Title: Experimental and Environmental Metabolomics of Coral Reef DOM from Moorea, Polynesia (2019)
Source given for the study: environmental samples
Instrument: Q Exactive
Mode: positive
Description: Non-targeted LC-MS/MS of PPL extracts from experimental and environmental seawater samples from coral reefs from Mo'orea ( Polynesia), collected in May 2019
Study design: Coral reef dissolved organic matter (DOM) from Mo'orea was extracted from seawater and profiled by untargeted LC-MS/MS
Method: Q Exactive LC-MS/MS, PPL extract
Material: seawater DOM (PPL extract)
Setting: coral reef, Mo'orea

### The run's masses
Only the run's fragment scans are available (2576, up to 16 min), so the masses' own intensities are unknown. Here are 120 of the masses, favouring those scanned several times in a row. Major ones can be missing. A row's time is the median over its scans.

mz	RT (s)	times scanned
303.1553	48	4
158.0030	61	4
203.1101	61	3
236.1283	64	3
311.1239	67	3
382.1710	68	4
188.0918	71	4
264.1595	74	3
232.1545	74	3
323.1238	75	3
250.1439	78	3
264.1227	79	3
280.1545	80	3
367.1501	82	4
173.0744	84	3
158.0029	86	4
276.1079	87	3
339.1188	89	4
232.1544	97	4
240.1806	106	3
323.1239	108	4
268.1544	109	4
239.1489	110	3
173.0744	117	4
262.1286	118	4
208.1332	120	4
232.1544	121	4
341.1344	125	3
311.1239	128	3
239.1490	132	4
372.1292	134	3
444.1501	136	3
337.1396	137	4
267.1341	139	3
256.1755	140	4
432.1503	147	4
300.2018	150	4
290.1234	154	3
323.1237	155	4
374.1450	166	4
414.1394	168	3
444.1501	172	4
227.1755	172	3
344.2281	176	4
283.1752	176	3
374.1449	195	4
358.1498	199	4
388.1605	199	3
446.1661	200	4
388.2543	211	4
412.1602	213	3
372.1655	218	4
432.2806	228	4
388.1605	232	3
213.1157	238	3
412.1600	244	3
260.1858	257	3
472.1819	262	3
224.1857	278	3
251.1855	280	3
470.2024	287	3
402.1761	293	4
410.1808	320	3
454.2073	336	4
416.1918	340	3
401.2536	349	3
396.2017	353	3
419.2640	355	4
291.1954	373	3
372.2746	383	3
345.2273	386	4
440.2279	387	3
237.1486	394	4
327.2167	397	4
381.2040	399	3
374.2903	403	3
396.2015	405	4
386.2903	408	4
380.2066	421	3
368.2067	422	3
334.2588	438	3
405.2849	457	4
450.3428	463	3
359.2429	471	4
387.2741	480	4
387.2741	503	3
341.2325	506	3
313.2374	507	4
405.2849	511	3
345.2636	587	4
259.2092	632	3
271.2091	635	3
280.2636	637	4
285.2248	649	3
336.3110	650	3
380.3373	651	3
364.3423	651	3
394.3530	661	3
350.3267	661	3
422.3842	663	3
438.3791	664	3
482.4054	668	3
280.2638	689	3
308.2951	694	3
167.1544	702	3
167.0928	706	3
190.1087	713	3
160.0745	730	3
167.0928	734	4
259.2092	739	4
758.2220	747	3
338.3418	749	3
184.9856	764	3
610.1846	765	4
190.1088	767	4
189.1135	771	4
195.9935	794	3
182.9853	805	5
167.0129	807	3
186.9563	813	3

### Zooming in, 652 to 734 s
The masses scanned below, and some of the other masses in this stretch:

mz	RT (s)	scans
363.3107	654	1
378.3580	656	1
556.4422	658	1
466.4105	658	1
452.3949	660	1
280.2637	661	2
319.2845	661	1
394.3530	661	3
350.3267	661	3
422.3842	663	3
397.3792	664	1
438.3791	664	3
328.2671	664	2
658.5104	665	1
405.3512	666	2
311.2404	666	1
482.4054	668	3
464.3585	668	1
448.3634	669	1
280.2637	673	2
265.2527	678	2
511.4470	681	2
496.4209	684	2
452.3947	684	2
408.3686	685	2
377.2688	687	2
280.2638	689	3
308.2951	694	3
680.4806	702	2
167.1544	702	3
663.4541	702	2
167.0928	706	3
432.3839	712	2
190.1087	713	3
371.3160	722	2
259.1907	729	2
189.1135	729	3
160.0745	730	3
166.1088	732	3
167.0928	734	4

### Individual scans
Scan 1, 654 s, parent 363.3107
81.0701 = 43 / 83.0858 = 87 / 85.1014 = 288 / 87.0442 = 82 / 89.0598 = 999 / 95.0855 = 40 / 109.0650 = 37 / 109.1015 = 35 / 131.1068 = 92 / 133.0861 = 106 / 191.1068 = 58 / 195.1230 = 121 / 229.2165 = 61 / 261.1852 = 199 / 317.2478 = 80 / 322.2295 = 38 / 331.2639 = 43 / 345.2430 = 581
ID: Likely 3,6,9,12-Tetraoxatetracosan-1-ol, CCCCCCCCCCCCOCCOCCOCCOCCO or a close isomer (C20H42O5, [M+H]+).
Fragment ions: 229.2165: C14H29O2+ | 195.1230: C8H19O5+ | 131.1068: C7H15O2+ | 87.0442: C4H7O2+ | 85.1014: C6H13+ | 83.0858: C6H11+ | 81.0701: C6H9+
Candidates for C20H42O5 [M+H]+, with the chance of each: 40% 3,6,9,12-Tetraoxatetracosan-1-ol, CCCCCCCCCCCCOCCOCCOCCOCCO | 60% other

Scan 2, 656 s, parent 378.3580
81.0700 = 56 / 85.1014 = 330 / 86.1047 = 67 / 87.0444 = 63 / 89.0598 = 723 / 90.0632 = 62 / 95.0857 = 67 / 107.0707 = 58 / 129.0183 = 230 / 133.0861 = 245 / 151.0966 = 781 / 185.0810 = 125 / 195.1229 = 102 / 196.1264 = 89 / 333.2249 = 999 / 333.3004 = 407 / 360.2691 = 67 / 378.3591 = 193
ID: Best ion formula, uncertain: C21H48NO4+.
Fragment ions: 378.3591: C21H48NO4+ (precursor) | 333.3004: C19H41O4+ loss of C2H7N | 151.0966: C6H15O4+ | 107.0707: C4H11O3+ | 95.0857: C7H11+ | 87.0444: C4H7O2+ | 85.1014: C6H13+ | 81.0700: C6H9+

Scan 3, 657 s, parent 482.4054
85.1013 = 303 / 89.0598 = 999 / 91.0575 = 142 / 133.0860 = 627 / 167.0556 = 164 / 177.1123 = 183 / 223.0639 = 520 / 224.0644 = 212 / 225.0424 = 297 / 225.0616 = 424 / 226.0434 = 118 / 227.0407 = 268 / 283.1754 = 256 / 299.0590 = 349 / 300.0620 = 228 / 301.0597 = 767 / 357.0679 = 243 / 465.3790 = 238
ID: Likely formula C25H52O7 ([M+NH4]+, ion C25H56NO7+).

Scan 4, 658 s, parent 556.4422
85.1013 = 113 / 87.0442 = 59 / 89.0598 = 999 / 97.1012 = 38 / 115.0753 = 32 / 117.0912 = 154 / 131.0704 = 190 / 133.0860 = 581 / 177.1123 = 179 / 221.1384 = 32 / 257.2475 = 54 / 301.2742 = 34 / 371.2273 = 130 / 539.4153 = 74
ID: Tentatively Octaethylene glycol monododecyl ether, CCCCCCCCCCCCOCCOCCOCCOCCOCCOCCOCCOCCO or a related isomer (C28H58O9, [M+NH4]+). Likely class: Organooxygen compounds.
Fragment ions: 539.4153: C28H59O9+ loss of NH3 | 371.2273: C16H35O9+ | 257.2475: C16H33O2+ | 177.1123: C8H17O4+ | 133.0860: C6H13O3+ | 131.0704: C6H11O3+ | 117.0912: C6H13O2+ | 89.0598: C4H9O2+ | 87.0442: C4H7O2+ | 85.1013: C6H13+

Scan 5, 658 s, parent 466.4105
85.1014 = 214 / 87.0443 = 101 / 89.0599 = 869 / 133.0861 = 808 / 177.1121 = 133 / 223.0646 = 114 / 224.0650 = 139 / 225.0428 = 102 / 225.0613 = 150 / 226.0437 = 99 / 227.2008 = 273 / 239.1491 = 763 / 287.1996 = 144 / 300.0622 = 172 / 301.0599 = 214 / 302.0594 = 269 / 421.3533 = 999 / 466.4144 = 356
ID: Tentatively CCCCCCCCCCCCCCCOCCOCCOCCOCCOCCO or a related isomer (C25H52O6, [M+NH4]+).
Fragment ions: 466.4144: C25H56NO6+ (precursor) | 421.3533: C23H49O6+ loss of C2H7N | 239.1491: C10H23O6+ | 227.2008: C14H27O2+ | 87.0443: C4H7O2+ | 85.1014: C6H13+
Candidates for C25H52O6 [M+NH4]+, with the chance of each: 27% CCCCCCCCCCCCCCCOCCOCCOCCOCCOCCO | 73% other

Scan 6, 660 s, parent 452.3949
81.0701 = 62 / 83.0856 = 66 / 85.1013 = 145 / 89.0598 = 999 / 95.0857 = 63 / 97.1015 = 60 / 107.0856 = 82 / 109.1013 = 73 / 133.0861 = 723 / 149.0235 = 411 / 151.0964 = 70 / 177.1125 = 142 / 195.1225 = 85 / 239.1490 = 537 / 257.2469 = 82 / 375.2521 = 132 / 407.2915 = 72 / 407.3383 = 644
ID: Tentatively CCCCCCCCCCCCCCOCCOCCOCCOCCOCCO or a related isomer (C24H50O6, [M+NH4]+).
Fragment ions: 239.1490: C10H23O6+ | 195.1225: C8H19O5+ | 151.0964: C6H15O4+ | 109.1013: C8H13+ | 107.0856: C8H11+ | 97.1015: C7H13+ | 95.0857: C7H11+ | 85.1013: C6H13+ | 83.0856: C6H11+ | 81.0701: C6H9+

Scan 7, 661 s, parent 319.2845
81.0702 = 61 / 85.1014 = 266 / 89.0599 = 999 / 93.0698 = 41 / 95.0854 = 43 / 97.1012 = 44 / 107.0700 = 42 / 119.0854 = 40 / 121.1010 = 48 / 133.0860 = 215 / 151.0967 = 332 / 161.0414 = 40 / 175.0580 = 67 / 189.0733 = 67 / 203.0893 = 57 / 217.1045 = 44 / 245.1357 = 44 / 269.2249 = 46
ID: Likely Triethylene Glycol Monododecyl Ether, CCCCCCCCCCCCOCCOCCOCCO or a close isomer (C18H38O4, [M+H]+). Likely class: Organooxygen compounds.
Fragment ions: 151.0967: C6H15O4+ | 121.1010: C9H13+ | 119.0854: C9H11+ | 107.0700: C4H11O3+ | 97.1012: C7H13+ | 95.0854: C7H11+ | 93.0698: C7H9+ | 85.1014: C6H13+ | 81.0702: C6H9+

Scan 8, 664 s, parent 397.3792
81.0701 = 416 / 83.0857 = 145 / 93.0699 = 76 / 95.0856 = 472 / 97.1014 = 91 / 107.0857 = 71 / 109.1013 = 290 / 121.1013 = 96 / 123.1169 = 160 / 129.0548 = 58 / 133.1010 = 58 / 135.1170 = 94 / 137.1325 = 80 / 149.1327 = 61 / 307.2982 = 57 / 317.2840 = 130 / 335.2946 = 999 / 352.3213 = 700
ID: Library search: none. Ranked ion formulas (unconfirmed): C24H49N2O2+, score 0.15. Mass differences fit C2H7N to 352.3213. Low-mass fragments fit 149.1327 C11H17+, 137.1325 C10H17+, 135.1170 C10H15+, 133.1010 C10H13+, 129.0548 C6H9O3+, 123.1169 C9H15+, 121.1013 C9H13+, 109.1013 C8H13+, 107.0857 C8H11+, 97.1014 C7H13+, 95.0856 C7H11+, 93.0699 C7H9+, 83.0857 C6H11+, 81.0701 C6H9+.

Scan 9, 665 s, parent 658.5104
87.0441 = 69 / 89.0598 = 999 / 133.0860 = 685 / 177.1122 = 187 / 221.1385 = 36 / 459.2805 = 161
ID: Likely formula C33H68O11 ([M+NH4]+, ion C33H72NO11+).
Fragment ions: 459.2805: C20H43O11+ | 177.1122: C8H17O4+ | 133.0860: C6H13O3+ | 89.0598: C4H9O2+ | 87.0441: C4H7O2+
Candidates for C33H68O11 [M+NH4]+, with the chance of each: 23% C13-Alcohol-10-ethoxylate, CCCCCCCCCCCCCOCCOCCOCCOCCOCCOCCOCCOCCOCCOCCO | 20% CCCCCCCCCCCC(C)OCCOCCOCCOCCOCCOCCOCCOCCOCCOCCO | 5% CC(C)CCCCCCCCCCOCCOCCOCCOCCOCCOCCOCCOCCOCCOCCO | 52% other

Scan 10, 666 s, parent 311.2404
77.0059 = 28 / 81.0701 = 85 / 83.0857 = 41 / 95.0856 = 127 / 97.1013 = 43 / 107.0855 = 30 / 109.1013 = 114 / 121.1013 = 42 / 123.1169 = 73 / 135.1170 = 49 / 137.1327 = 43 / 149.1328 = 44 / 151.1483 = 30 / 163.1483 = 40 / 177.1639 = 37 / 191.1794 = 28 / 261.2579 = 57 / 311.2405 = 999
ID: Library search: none. Ranked ion formulas (unconfirmed): C19H35OS+, score 0.46. Low-mass fragments fit 163.1483 C12H19+, 151.1483 C11H19+, 149.1328 C11H17+, 137.1327 C10H17+, 135.1170 C10H15+, 123.1169 C9H15+, 121.1013 C9H13+, 109.1013 C8H13+, 107.0855 C8H11+, 97.1013 C7H13+, 95.0856 C7H11+, 83.0857 C6H11+, 81.0701 C6H9+.

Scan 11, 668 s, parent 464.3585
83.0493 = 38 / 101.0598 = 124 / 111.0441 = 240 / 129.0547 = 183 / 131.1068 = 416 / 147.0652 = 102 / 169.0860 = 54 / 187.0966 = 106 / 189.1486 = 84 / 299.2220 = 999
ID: Likely formula C24H46O7 ([M+NH4]+, ion C24H50NO7+). A better scan would help confirm this.
Fragment ions: 189.1486: C10H21O3+ | 187.0966: C9H15O4+ | 169.0860: C9H13O3+ | 147.0652: C6H11O4+ | 131.1068: C7H15O2+ | 129.0547: C6H9O3+ | 111.0441: C6H7O2+ | 101.0598: C5H9O2+

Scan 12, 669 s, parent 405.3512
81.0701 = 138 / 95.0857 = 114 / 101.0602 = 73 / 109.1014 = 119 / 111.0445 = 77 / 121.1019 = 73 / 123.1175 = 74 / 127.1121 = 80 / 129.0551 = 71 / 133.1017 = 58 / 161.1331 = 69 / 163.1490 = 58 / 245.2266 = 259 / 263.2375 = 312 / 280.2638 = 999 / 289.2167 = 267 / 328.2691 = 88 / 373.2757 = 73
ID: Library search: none. No formula scored well. Low-mass fragments fit 133.1017 C10H13+, 129.0551 C6H9O3+, 127.1121 C8H15O+, 111.0445 C6H7O2+, 109.1014 C8H13+, 101.0602 C5H9O2+, 95.0857 C7H11+, 81.0701 C6H9+.

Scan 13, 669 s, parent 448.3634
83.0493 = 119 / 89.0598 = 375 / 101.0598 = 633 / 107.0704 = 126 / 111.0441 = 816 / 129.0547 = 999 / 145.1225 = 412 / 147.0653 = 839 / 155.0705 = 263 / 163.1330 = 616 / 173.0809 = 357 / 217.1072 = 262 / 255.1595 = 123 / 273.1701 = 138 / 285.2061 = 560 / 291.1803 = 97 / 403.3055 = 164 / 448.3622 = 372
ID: Tentatively 2-[2-(2-octanoyloxyethoxy)ethoxy]ethyl decanoate, CCCCCCCCCC(=O)OCCOCCOCCOC(=O)CCCCCCC or a related isomer (C24H46O6, [M+NH4]+).
Fragment ions: 448.3622: C24H50NO6+ (precursor) | 403.3055: C22H43O6+ loss of C2H7N | 291.1803: C14H27O6+ | 217.1072: C10H17O5+ | 173.0809: C8H13O4+ | 163.1330: C8H19O3+ | 155.0705: C8H11O3+ | 147.0653: C6H11O4+ | 145.1225: C8H17O2+ | 129.0547: C6H9O3+ | 111.0441: C6H7O2+ | 107.0704: C4H11O3+ | 101.0598: C5H9O2+ | 83.0493: C5H7O+

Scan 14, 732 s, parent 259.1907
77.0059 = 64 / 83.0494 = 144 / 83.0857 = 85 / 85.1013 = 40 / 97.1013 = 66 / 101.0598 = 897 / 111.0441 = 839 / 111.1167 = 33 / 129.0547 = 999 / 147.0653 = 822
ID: Likely Mono(2-ethylhexyl) adipate, CCCCC(CC)COC(=O)CCCCC(=O)O or a close isomer (C14H26O4, [M+H]+).
Fragment ions: 147.0653: C6H11O4+ | 129.0547: C6H9O3+ | 111.0441: C6H7O2+ | 101.0598: C5H9O2+ | 97.1013: C7H13+ | 83.0857: C6H11+ | 83.0494: C5H7O+
Candidates for C14H26O4 [M+H]+, with the chance of each: 31% Mono(2-ethylhexyl) adipate, CCCCC(CC)COC(=O)CCCCC(=O)O | 4% Diisobutyl adipate, CC(C)COC(=O)CCCCC(=O)OCC(C)C | 65% other

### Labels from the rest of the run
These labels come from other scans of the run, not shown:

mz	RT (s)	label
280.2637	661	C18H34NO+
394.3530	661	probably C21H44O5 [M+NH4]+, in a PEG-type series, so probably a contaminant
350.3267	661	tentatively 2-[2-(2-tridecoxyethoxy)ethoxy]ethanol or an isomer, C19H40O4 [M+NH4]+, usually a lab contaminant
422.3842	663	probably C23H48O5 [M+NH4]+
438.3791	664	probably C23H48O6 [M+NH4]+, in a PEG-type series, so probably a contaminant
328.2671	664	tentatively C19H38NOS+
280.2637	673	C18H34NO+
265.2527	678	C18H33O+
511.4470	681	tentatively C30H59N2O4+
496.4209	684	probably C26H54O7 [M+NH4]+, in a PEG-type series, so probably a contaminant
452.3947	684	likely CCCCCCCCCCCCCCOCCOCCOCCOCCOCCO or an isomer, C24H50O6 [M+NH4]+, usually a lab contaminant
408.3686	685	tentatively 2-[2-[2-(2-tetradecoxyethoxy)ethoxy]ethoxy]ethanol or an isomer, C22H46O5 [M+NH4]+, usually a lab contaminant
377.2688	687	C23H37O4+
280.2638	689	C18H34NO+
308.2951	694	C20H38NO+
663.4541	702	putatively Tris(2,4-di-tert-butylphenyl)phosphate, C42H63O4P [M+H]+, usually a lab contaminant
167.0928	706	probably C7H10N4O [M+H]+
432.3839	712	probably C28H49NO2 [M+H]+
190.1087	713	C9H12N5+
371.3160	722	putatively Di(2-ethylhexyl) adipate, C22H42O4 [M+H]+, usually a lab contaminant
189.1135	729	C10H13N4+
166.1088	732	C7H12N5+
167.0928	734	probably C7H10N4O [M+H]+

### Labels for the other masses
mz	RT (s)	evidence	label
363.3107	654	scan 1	likely 3,6,9,12-Tetraoxatetracosan-1-ol or an isomer, C20H42O5 [M+H]+, usually a lab contaminant
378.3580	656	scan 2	tentatively C21H48NO4+
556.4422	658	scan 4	tentatively Octaethylene glycol monododecyl ether or an isomer, C28H58O9 [M+NH4]+, usually a lab contaminant
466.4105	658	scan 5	tentatively CCCCCCCCCCCCCCCOCCOCCOCCOCCOCCO or an isomer, C25H52O6 [M+NH4]+, usually a lab contaminant
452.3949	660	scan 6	tentatively CCCCCCCCCCCCCCOCCOCCOCCOCCOCCO or an isomer, C24H50O6 [M+NH4]+, usually a lab contaminant
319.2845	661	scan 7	likely Triethylene Glycol Monododecyl Ether or an isomer, C18H38O4 [M+H]+, usually a lab contaminant
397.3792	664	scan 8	unknown
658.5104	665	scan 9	probably C33H68O11 [M+NH4]+
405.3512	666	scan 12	unknown
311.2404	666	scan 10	unknown
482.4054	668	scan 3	probably C25H52O7 [M+NH4]+, in a PEG-type series, so probably a contaminant
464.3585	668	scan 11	probably C24H46O7 [M+NH4]+
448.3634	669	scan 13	tentatively 2-[2-(2-octanoyloxyethoxy)ethoxy]ethyl decanoate or an isomer, C24H46O6 [M+NH4]+, usually a lab contaminant
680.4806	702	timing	probably [M+NH4]+ of the molecule that gives 663.4541 (putatively Tris(2,4-di-tert-butylphenyl)phosphate), usually a lab contaminant
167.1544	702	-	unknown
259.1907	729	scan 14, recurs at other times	likely Mono(2-ethylhexyl) adipate or an isomer, C14H26O4 [M+H]+, usually a lab contaminant (perhaps background, or a peak's tail)
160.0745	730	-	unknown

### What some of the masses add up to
- At 702 s, 2 masses probably come from one molecule, putatively Tris(2,4-di-tert-butylphenyl)phosphate (C42H63O4P), usually a lab contaminant: 663.4541 [M+H]+ and 680.4806 [M+NH4]+.